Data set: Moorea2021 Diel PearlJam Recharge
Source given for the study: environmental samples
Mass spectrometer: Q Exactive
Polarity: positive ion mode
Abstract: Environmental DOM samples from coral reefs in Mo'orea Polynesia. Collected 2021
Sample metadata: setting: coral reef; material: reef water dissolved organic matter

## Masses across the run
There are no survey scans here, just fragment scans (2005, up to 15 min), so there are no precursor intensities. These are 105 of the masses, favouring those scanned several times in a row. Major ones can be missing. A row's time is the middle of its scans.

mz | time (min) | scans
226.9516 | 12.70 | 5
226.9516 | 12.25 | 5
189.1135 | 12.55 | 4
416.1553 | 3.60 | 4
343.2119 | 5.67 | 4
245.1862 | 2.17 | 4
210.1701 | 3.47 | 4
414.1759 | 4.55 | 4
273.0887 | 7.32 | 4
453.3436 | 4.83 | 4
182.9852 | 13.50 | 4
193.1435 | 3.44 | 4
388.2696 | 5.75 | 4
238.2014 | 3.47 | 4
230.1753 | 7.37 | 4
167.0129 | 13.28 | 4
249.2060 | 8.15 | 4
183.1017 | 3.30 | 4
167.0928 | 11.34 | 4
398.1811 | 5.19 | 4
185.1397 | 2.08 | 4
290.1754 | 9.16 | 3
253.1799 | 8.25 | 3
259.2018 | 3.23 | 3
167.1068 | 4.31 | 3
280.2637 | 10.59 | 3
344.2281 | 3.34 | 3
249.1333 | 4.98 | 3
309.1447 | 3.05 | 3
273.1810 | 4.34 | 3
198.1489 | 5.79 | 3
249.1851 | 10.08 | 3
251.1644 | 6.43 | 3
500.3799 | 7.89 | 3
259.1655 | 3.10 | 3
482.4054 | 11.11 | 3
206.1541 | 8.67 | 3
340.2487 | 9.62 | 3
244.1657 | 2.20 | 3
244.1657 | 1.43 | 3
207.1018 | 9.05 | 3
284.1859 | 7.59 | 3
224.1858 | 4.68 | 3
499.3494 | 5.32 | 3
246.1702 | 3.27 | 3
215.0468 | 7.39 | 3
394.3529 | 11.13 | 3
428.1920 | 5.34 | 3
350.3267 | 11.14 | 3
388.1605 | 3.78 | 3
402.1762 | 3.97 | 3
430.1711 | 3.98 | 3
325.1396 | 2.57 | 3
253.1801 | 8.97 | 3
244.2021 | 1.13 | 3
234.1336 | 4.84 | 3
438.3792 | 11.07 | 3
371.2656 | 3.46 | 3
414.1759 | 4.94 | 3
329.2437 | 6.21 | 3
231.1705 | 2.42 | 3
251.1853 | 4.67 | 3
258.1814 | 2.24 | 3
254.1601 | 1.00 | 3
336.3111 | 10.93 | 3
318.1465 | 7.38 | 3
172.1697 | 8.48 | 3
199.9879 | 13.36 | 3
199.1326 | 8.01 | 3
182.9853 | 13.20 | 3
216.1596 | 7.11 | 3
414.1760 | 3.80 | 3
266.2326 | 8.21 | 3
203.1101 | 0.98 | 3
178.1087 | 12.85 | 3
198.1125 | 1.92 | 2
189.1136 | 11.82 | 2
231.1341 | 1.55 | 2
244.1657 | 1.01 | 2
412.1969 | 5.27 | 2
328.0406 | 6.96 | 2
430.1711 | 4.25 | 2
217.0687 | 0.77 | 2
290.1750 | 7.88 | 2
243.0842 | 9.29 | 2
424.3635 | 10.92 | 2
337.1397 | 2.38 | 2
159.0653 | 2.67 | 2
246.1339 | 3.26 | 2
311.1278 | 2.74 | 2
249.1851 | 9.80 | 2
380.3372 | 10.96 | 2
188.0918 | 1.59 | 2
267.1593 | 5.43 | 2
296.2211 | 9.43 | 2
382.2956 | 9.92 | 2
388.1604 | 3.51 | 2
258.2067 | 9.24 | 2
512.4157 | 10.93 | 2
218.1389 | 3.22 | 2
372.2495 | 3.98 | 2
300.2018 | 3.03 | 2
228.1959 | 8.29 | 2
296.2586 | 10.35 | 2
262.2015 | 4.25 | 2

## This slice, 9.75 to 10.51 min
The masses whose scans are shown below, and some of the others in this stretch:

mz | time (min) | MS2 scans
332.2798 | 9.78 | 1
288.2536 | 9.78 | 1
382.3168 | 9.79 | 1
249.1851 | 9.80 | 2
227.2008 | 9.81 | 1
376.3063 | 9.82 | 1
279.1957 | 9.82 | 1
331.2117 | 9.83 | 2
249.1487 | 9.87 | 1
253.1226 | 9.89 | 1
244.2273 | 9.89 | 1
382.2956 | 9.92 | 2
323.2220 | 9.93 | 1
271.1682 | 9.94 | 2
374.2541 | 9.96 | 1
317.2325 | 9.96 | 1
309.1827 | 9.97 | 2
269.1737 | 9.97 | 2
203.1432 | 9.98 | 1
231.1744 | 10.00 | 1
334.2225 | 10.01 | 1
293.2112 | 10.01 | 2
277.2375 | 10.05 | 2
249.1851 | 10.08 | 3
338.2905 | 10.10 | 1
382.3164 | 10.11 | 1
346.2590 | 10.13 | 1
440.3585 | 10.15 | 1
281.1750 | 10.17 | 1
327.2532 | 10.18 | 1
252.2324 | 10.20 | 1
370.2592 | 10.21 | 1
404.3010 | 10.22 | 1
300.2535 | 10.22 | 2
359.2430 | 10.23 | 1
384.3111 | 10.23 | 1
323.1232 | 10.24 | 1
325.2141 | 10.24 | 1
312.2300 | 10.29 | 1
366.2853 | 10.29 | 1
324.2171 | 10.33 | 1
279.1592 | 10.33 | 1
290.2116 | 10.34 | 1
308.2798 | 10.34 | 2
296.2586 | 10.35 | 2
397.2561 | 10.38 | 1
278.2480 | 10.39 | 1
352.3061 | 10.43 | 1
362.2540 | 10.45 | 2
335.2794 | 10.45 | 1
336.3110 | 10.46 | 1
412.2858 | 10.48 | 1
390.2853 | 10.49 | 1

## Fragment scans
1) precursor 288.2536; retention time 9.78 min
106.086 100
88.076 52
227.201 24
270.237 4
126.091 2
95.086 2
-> [M+H]+ of C16H33NO3: Lauryl diethanolamide, CCCCCCCCCCCC(=O)N(CCO)CCO, or an isomer much like it. Likely class: Fatty Acyls.
Annotated peaks:
  88.076 C4H10NO+
  106.086 C4H12NO2+
  227.201 C14H27O2+ loss of C2H7NO

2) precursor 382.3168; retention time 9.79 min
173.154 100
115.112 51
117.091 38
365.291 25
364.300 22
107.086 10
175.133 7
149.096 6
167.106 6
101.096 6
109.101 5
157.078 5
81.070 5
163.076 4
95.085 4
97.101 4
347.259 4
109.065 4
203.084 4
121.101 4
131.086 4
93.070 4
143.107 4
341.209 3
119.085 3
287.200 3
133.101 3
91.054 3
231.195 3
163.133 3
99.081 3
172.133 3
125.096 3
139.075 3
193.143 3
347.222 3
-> Neutral losses: NH3 to 365.291. By mass alone: 173.154 C10H21O2+, 149.096 C10H13O+, 117.091 C6H13O2+, 115.112 C7H15O+, 109.101 C8H13+, 107.086 C8H11+, 101.096 C6H13O+.

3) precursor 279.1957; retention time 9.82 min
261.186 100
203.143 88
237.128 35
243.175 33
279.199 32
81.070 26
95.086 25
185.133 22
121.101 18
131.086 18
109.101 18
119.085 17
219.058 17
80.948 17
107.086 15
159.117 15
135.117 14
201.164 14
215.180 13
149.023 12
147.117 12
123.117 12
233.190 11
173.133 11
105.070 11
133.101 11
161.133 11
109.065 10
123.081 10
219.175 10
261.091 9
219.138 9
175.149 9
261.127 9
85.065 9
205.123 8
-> Composition C17H27O3+; not identified further.
Annotated peaks:
  81.070 C6H9+
  85.065 C5H9O+
  95.086 C7H11+
  105.070 C8H9+
  107.086 C8H11+
  109.065 C7H9O+
  109.101 C8H13+
  119.085 C9H11+
  121.101 C9H13+
  123.081 C8H11O+
  123.117 C9H15+
  131.086 C10H11+
  133.101 C10H13+
  135.117 C10H15+
  147.117 C11H15+
  159.117 C12H15+
  161.133 C12H17+
  173.133 C13H17+
  175.149 C13H19+
  185.133 C14H17+
  201.164 C15H21+ loss of C2H6O3
  203.143 C14H19O+ loss of C3H8O2
  205.123 C13H17O2+ loss of C4H10O
  215.180 C16H23+ loss of CH2O2 + H2O
  219.138 C14H19O2+ loss of C3H8O
  219.175 C15H23O+ loss of C2H4O2
  233.190 C16H25O+ loss of CH2O2
  243.175 C17H23O+ loss of 2 H2O
  261.186 C17H25O2+ loss of H2O
  279.199 C17H27O3+ (precursor)

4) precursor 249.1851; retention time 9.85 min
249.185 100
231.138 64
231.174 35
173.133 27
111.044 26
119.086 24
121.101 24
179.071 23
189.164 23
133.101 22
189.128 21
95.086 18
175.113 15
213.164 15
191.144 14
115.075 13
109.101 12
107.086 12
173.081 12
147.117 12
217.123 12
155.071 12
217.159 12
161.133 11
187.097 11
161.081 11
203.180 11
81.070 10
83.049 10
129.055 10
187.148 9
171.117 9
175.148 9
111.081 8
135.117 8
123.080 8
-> Composition C16H25O2+; not identified further.
Annotated peaks:
  81.070 C6H9+
  83.049 C5H7O+
  95.086 C7H11+
  107.086 C8H11+
  109.101 C8H13+
  111.044 C6H7O2+
  111.081 C7H11O+
  115.075 C6H11O2+
  119.086 C9H11+
  121.101 C9H13+
  123.080 C8H11O+
  133.101 C10H13+
  135.117 C10H15+
  147.117 C11H15+
  161.133 C12H17+ loss of C4H8O2
  171.117 C13H15+
  173.133 C13H17+ loss of C3H8O2
  175.113 C12H15O+ loss of C4H10O
  175.148 C13H19+ loss of C3H6O2
  187.148 C14H19+ loss of C2H6O2
  189.128 C13H17O+ loss of C3H8O
  189.164 C14H21+ loss of C2H4O2
  191.144 C13H19O+ loss of C3H6O
  203.180 C15H23+ loss of CH2O2
  213.164 C16H21+ loss of 2 H2O
  217.159 C15H21O+ loss of CH4O
  231.174 C16H23O+ loss of H2O
  249.185 C16H25O2+ (precursor)

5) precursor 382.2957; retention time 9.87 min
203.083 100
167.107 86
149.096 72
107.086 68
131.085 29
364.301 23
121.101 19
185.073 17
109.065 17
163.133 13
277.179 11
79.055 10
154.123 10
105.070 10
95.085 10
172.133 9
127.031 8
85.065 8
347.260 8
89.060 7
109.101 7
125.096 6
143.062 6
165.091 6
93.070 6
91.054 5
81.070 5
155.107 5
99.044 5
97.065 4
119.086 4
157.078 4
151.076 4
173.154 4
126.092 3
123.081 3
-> Composition C22H40NO4+; not identified further. This scan alone may not settle the call.
Annotated peaks:
  79.055 C6H7+
  81.070 C6H9+
  85.065 C5H9O+
  91.054 C7H7+
  93.070 C7H9+
  95.085 C7H11+
  97.065 C6H9O+
  99.044 C5H7O2+
  105.070 C8H9+
  107.086 C8H11+
  109.065 C7H9O+
  109.101 C8H13+
  119.086 C9H11+
  121.101 C9H13+
  125.096 C8H13O+
  131.085 C10H11+
  149.096 C10H13O+
  154.123 C9H16NO+
  155.107 C9H15O2+
  163.133 C8H19O3+
  165.091 C10H13O2+
  167.107 C10H15O2+
  172.133 C9H18NO2+

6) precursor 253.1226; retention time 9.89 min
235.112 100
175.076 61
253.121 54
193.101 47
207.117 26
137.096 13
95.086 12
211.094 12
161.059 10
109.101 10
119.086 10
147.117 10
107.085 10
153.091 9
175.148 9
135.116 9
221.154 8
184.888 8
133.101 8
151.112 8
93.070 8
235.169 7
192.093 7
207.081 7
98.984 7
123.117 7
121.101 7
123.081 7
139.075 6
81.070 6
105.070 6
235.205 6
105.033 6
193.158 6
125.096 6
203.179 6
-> Composition C17H17O2+; not identified further.
Annotated peaks:
  81.070 C6H9+
  93.070 C7H9+
  95.086 C7H11+
  105.033 C7H5O+
  105.070 C8H9+
  107.085 C8H11+
  119.086 C9H11+
  121.101 C9H13+
  123.081 C8H11O+
  133.101 C10H13+
  137.096 C9H13O+
  139.075 C8H11O2+
  153.091 C9H13O2+
  161.059 C10H9O2+ loss of C7H8
  175.076 C11H11O2+ loss of C6H6
  193.101 C15H13+ loss of C2H4O2
  207.081 C15H11O+ loss of C2H6O
  207.117 C16H15+ loss of CH2O2
  235.112 C17H15O+ loss of H2O
  253.121 C17H17O2+ (precursor)

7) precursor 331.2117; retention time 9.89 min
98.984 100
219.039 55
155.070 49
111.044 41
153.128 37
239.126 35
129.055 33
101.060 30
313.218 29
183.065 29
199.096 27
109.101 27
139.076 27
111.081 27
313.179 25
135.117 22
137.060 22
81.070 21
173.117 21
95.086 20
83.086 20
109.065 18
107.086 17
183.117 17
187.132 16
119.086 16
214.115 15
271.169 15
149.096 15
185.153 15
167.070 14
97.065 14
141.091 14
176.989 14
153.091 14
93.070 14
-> C17H31O6+; most likely C17H30O6 as [M+H]+. No structure assigned. Likely class: Fatty Acyls. This scan alone may not settle the call.
Annotated peaks:
  81.070 C6H9+
  83.086 C6H11+
  93.070 C7H9+
  95.086 C7H11+
  97.065 C6H9O+
  101.060 C5H9O2+
  107.086 C8H11+
  109.065 C7H9O+
  109.101 C8H13+
  111.044 C6H7O2+
  111.081 C7H11O+
  119.086 C9H11+
  129.055 C6H9O3+
  135.117 C10H15+
  137.060 C8H9O2+
  139.076 C8H11O2+
  141.091 C8H13O2+
  149.096 C10H13O+
  153.091 C9H13O2+
  153.128 C10H17O+
  155.070 C8H11O3+
  167.070 C9H11O3+
  173.117 C9H17O3+
  183.117 C14H15+
  185.153 C11H21O2+
  187.132 C10H19O3+
  199.096 C10H15O4+

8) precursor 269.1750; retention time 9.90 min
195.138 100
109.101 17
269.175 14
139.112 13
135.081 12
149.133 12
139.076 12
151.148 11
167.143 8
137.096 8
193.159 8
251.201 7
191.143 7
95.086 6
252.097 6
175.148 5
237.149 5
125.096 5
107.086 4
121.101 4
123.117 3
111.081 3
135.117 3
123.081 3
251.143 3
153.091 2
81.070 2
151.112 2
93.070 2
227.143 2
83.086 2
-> C15H25O4+; most likely C15H24O4 as [M+H]+. No structure assigned.
Annotated peaks:
  95.086 C7H11+
  107.086 C8H11+
  109.101 C8H13+
  125.096 C8H13O+
  135.081 C9H11O+
  137.096 C9H13O+
  139.076 C8H11O2+
  139.112 C9H15O+
  149.133 C11H17+
  151.148 C11H19+
  167.143 C11H19O+
  175.148 C13H19+ loss of C2H6O4
  191.143 C13H19O+ loss of C2H6O3
  193.159 C13H21O+ loss of C2H4O3
  195.138 C12H19O2+ loss of C3H6O2
  237.149 C14H21O3+ loss of CH4O
  269.175 C15H25O4+ (precursor)

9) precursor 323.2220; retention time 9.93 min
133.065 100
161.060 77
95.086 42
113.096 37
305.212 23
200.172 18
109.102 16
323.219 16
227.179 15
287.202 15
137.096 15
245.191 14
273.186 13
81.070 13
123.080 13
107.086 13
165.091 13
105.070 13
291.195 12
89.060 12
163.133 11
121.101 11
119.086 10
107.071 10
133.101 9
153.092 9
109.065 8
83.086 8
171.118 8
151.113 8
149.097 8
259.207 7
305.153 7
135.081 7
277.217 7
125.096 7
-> Composition C19H31O4+; not identified further.
Annotated peaks:
  81.070 C6H9+
  83.086 C6H11+
  95.086 C7H11+
  105.070 C8H9+
  107.071 C4H11O3+
  107.086 C8H11+
  109.065 C7H9O+
  109.102 C8H13+
  113.096 C7H13O+
  119.086 C9H11+
  121.101 C9H13+
  123.080 C8H11O+
  125.096 C8H13O+
  133.065 C9H9O+
  133.101 C10H13+
  135.081 C9H11O+
  137.096 C9H13O+
  149.097 C10H13O+
  151.113 C10H15O+
  153.092 C9H13O2+
  161.060 C10H9O2+
  163.133 C8H19O3+
  165.091 C10H13O2+
  227.179 C17H23+
  245.191 C17H25O+ loss of C2H6O3
  259.207 C18H27O+ loss of CH2O2 + H2O
  273.186 C18H25O2+
  277.217 C18H29O2+ loss of CH2O2
  287.202 C19H27O2+ loss of 2 H2O
  291.195 C18H27O3+ loss of CH4O
  305.212 C19H29O3+ loss of H2O
  323.219 C19H31O4+ (precursor)

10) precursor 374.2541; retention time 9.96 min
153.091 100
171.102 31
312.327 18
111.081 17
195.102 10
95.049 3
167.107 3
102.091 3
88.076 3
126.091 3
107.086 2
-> C19H36NO6+; most likely C19H32O6 as [M+NH4]+. No structure assigned.
Annotated peaks:
  111.081 C7H11O+
  153.091 C9H13O2+
  171.102 C9H15O3+
  195.102 C11H15O3+

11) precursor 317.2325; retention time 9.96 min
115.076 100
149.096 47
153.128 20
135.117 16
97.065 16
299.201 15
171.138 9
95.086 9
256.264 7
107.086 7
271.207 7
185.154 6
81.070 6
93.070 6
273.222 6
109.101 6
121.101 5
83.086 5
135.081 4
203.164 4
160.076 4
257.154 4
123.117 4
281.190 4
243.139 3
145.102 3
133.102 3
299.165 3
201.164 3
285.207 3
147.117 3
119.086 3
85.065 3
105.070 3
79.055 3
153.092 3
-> C17H33O5+; most likely C17H32O5 as [M+H]+. No structure assigned.
Annotated peaks:
  81.070 C6H9+
  83.086 C6H11+
  93.070 C7H9+
  95.086 C7H11+
  97.065 C6H9O+
  107.086 C8H11+
  109.101 C8H13+
  115.076 C6H11O2+
  121.101 C9H13+
  135.081 C9H11O+
  135.117 C10H15+
  149.096 C10H13O+
  153.128 C10H17O+
  171.138 C10H19O2+
  185.154 C11H21O2+
  203.164 C11H23O3+

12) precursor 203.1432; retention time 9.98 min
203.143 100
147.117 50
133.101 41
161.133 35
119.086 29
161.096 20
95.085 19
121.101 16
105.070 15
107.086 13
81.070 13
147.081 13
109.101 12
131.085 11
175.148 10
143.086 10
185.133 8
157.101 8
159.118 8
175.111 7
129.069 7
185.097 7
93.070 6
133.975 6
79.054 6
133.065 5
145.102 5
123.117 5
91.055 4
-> Composition C14H19O+; not identified further.
Annotated peaks:
  79.054 C6H7+
  81.070 C6H9+
  91.055 C7H7+
  93.070 C7H9+
  95.085 C7H11+
  105.070 C8H9+ loss of C6H10O
  107.086 C8H11+ loss of C6H8O
  109.101 C8H13+ loss of C6H6O
  119.086 C9H11+ loss of C5H8O
  121.101 C9H13+ loss of C5H6O
  123.117 C9H15+ loss of C5H4O
  129.069 C10H9+ loss of C4H10O
  131.085 C10H11+ loss of C4H8O
  133.065 C9H9O+ loss of C5H10
  133.101 C10H13+ loss of C4H6O
  143.086 C11H11+ loss of C3H8O
  145.102 C11H13+ loss of C3H6O
  147.081 C10H11O+ loss of C4H8
  147.117 C11H15+ loss of C3H4O
  157.101 C12H13+ loss of C2H6O
  159.118 C12H15+ loss of C2H4O
  161.096 C11H13O+ loss of C3H6
  161.133 C12H17+ loss of C2H2O
  175.111 C12H15O+ loss of C2H4
  175.148 C13H19+ loss of CO
  185.133 C14H17+ loss of H2O
  203.143 C14H19O+ (precursor)

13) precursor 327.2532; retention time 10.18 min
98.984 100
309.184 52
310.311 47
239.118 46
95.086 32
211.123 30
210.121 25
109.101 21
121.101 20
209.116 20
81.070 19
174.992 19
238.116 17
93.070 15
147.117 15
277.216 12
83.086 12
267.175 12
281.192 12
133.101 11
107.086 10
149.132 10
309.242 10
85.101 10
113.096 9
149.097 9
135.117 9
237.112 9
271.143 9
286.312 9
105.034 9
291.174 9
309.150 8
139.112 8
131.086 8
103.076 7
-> Composition C19H35O4+; not identified further. This scan alone may not settle the call. Much of the strong signal is not assigned to this ion.

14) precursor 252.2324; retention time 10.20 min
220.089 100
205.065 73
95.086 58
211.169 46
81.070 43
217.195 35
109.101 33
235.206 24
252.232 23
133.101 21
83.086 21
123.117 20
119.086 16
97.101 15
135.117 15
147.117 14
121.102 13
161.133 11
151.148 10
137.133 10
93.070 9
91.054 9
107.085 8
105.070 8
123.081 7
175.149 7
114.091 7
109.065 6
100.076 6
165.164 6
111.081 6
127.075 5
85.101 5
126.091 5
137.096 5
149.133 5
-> Composition C16H30NO+; not identified further.
Annotated peaks:
  81.070 C6H9+
  83.086 C6H11+
  85.101 C6H13+
  91.054 C7H7+
  93.070 C7H9+
  95.086 C7H11+
  97.101 C7H13+
  100.076 C5H10NO+
  105.070 C8H9+
  107.085 C8H11+
  109.065 C7H9O+
  109.101 C8H13+
  111.081 C7H11O+
  114.091 C6H12NO+
  119.086 C9H11+
  121.102 C9H13+
  123.081 C8H11O+
  123.117 C9H15+
  126.091 C7H12NO+
  133.101 C10H13+
  135.117 C10H15+
  137.096 C9H13O+
  137.133 C10H17+
  149.133 C11H17+
  151.148 C11H19+
  165.164 C12H21+ loss of C4H9NO
  175.149 C13H19+
  217.195 C16H25+ loss of H2O + NH3
  235.206 C16H27O+ loss of NH3
  252.232 C16H30NO+ (precursor)

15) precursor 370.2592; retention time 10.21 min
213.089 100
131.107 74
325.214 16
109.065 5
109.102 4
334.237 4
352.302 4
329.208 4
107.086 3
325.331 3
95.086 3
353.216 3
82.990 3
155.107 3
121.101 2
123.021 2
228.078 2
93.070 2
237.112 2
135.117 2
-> Ion formula probably C20H36NO5+. This scan alone may not settle the call.

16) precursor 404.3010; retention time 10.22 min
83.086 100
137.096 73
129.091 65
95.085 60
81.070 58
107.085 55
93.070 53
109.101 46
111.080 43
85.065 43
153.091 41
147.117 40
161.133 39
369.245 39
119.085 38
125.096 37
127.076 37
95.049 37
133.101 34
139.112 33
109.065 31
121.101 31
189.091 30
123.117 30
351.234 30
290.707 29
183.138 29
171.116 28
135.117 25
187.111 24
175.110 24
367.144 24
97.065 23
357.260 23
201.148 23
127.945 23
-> Ion formula probably C21H42NO6+. This scan alone may not settle the call.
Annotated peaks:
  81.070 C6H9+
  83.086 C6H11+
  85.065 C5H9O+
  93.070 C7H9+
  95.049 C6H7O+
  95.085 C7H11+
  97.065 C6H9O+
  107.085 C8H11+
  109.065 C7H9O+
  109.101 C8H13+
  111.080 C7H11O+
  119.085 C9H11+
  121.101 C9H13+
  123.117 C9H15+
  125.096 C8H13O+
  127.076 C7H11O2+
  129.091 C7H13O2+
  133.101 C10H13+
  135.117 C10H15+
  137.096 C9H13O+
  139.112 C9H15O+
  147.117 C11H15+
  153.091 C9H13O2+
  161.133 C12H17+
  171.116 C13H15+
  183.138 C11H19O2+
  187.111 C13H15O+
  189.091 C12H13O2+
  201.148 C11H21O3+

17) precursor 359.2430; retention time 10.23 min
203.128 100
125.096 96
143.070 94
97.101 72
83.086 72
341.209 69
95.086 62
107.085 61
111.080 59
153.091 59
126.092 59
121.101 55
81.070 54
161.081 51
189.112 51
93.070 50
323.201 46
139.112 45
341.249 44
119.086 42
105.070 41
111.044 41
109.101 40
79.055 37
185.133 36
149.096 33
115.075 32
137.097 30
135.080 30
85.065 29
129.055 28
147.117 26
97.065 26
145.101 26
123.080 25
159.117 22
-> C19H35O6+; most likely C19H34O6 as [M+H]+. No structure assigned.
Annotated peaks:
  79.055 C6H7+
  81.070 C6H9+
  83.086 C6H11+
  85.065 C5H9O+
  93.070 C7H9+
  95.086 C7H11+
  97.065 C6H9O+
  97.101 C7H13+
  105.070 C8H9+
  107.085 C8H11+
  109.101 C8H13+
  111.044 C6H7O2+
  111.080 C7H11O+
  115.075 C6H11O2+
  119.086 C9H11+
  121.101 C9H13+
  123.080 C8H11O+
  125.096 C8H13O+
  129.055 C6H9O3+
  135.080 C9H11O+
  137.097 C9H13O+
  139.112 C9H15O+
  143.070 C7H11O3+
  145.101 C11H13+
  147.117 C11H15+
  149.096 C10H13O+
  153.091 C9H13O2+
  159.117 C12H15+
  161.081 C7H13O4+
  185.133 C14H17+
  189.112 C9H17O4+
  203.128 C10H19O4+

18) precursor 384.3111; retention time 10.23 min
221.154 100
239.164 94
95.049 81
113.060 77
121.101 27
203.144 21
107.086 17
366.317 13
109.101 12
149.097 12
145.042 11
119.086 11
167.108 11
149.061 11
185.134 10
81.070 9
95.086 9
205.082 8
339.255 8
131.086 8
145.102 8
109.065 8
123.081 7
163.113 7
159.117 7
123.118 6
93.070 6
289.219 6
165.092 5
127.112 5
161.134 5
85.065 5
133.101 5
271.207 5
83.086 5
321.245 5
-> Ion formula probably C22H42NO4+.
Annotated peaks:
  81.070 C6H9+
  83.086 C6H11+
  85.065 C5H9O+
  93.070 C7H9+
  95.049 C6H7O+
  95.086 C7H11+
  107.086 C8H11+
  109.065 C7H9O+
  109.101 C8H13+
  113.060 C6H9O2+
  119.086 C9H11+
  121.101 C9H13+
  123.081 C8H11O+
  123.118 C9H15+
  127.112 C8H15O+
  131.086 C10H11+
  133.101 C10H13+
  145.102 C11H13+
  149.061 C9H9O2+
  149.097 C10H13O+
  159.117 C12H15+
  165.092 C10H13O2+
  167.108 C10H15O2+
  185.134 C14H17+
  203.144 C14H19O+
  239.164 C14H23O3+
  271.207 C19H27O+

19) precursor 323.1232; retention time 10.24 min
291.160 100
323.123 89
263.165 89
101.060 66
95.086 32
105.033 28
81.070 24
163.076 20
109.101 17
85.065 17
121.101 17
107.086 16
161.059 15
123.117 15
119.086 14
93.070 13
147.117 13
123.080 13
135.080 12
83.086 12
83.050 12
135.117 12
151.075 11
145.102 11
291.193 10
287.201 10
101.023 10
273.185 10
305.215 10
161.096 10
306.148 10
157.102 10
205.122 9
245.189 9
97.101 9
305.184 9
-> By mass alone: 157.102 C12H13+, 145.102 C11H13+, 135.117 C10H15+, 135.080 C9H11O+, 123.117 C9H15+, 123.080 C8H11O+, 121.101 C9H13+, 119.086 C9H11+, 109.101 C8H13+, 107.086 C8H11+, 101.060 C5H9O2+, 101.023 C4H5O3+, 97.101 C7H13+, 95.086 C7H11+, 93.070 C7H9+, 85.065 C5H9O+, 83.086 C6H11+, 83.050 C5H7O+, 81.070 C6H9+.

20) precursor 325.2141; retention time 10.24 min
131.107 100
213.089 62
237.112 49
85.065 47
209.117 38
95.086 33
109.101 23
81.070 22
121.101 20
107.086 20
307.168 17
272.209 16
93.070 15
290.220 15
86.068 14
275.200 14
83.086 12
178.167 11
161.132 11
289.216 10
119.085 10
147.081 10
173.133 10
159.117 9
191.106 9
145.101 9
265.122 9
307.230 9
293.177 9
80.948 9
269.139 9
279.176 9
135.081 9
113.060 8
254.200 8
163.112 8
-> Ion formula probably C15H34O5P+. This scan alone may not settle the call.
Annotated peaks:
  81.070 C6H9+
  83.086 C6H11+
  85.065 C5H9O+
  93.070 C7H9+
  95.086 C7H11+
  107.086 C8H11+
  109.101 C8H13+
  113.060 C6H9O2+
  119.085 C9H11+
  121.101 C9H13+
  131.107 C7H15O2+
  135.081 C9H11O+
  145.101 C11H13+
  147.081 C10H11O+
  159.117 C12H15+
  161.132 C12H17+
  163.112 C11H15O+
  173.133 C13H17+
  213.089 C7H18O5P+

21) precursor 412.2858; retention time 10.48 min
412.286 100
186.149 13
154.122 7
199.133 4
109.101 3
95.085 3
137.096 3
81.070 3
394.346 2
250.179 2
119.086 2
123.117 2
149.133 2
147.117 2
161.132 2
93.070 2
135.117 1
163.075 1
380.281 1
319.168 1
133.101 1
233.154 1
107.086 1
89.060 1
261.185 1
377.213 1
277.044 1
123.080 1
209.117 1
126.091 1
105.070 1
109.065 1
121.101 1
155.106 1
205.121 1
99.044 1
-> Tentative formulas, best first: C26H38NO3+ 0.51. Assuming C26H38NO3+: assigned ions: 261.185 C17H25O2+, 233.154 C15H21O2+, 209.117 C12H17O3+, 199.133 C11H19O3+, 186.149 C10H20NO2+, 163.075 C10H11O2+, 161.132 C12H17+, 155.106 C9H15O2+, 154.122 C9H16NO+, 149.133 C11H17+, 147.117 C11H15+, 137.096 C9H13O+, 135.117 C10H15+, 133.101 C10H13+, 126.091 C7H12NO+, 123.117 C9H15+, 123.080 C8H11O+, 121.101 C9H13+, 119.086 C9H11+, 109.101 C8H13+, 109.065 C7H9O+, 107.086 C8H11+, 105.070 C8H9+, 99.044 C5H7O2+, 95.085 C7H11+, 93.070 C7H9+, 81.070 C6H9+.

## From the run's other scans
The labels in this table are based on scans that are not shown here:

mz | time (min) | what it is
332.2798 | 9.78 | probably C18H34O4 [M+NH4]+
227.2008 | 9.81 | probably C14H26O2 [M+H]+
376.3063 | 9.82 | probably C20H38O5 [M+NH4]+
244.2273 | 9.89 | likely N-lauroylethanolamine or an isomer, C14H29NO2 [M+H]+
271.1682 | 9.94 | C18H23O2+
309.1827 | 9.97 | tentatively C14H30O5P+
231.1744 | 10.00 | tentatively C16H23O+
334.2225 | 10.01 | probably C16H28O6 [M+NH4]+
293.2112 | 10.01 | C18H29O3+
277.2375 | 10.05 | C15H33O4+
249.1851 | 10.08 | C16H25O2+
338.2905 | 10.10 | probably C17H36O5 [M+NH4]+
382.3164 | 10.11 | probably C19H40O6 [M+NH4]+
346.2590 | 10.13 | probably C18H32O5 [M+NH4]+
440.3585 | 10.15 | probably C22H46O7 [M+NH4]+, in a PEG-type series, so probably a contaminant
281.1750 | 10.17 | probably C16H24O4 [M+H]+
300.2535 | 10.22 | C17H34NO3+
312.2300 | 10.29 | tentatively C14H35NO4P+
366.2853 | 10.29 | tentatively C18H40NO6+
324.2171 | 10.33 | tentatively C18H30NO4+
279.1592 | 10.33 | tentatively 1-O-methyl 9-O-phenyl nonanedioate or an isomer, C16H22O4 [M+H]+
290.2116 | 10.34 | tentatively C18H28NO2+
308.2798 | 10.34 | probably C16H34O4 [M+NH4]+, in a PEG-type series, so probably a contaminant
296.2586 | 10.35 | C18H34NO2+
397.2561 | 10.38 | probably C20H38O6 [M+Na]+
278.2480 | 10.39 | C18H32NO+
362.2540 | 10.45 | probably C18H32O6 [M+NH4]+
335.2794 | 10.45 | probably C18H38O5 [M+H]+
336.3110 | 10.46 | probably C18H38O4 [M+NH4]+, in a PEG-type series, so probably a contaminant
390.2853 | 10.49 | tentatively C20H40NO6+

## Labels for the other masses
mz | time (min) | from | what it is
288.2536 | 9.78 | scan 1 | Lauryl diethanolamide or an isomer, C16H33NO3 [M+H]+, usually a lab contaminant
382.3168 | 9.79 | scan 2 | unknown
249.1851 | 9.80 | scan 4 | C16H25O2+
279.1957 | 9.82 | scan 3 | C17H27O3+
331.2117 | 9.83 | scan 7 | probably C17H30O6 [M+H]+
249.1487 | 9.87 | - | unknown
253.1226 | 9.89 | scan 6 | C17H17O2+
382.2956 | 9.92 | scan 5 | probably C22H40NO4+
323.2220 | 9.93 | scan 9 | C19H31O4+
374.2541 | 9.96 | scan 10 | probably C19H32O6 [M+NH4]+
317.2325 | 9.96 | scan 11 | probably C17H32O5 [M+H]+
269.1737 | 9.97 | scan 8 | probably C15H24O4 [M+H]+
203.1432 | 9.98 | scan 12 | C14H19O+
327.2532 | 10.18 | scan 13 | probably C19H35O4+ (the spectrum may be mixed)
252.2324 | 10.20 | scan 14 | C16H30NO+
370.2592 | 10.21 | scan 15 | tentatively C20H36NO5+
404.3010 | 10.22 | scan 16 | tentatively C21H42NO6+
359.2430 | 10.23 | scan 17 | probably C19H34O6 [M+H]+
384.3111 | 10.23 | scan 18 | tentatively C22H42NO4+
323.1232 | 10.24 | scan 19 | unknown
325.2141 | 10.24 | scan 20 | tentatively C15H34O5P+
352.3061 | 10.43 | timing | probably [M+NH4]+ of the molecule that gives 335.2794 (C18H38O5)
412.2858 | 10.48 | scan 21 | unknown

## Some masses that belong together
- At 10.45 min, 2 masses probably come from one molecule, C18H38O5: 335.2794 [M+H]+ and 352.3061 [M+NH4]+.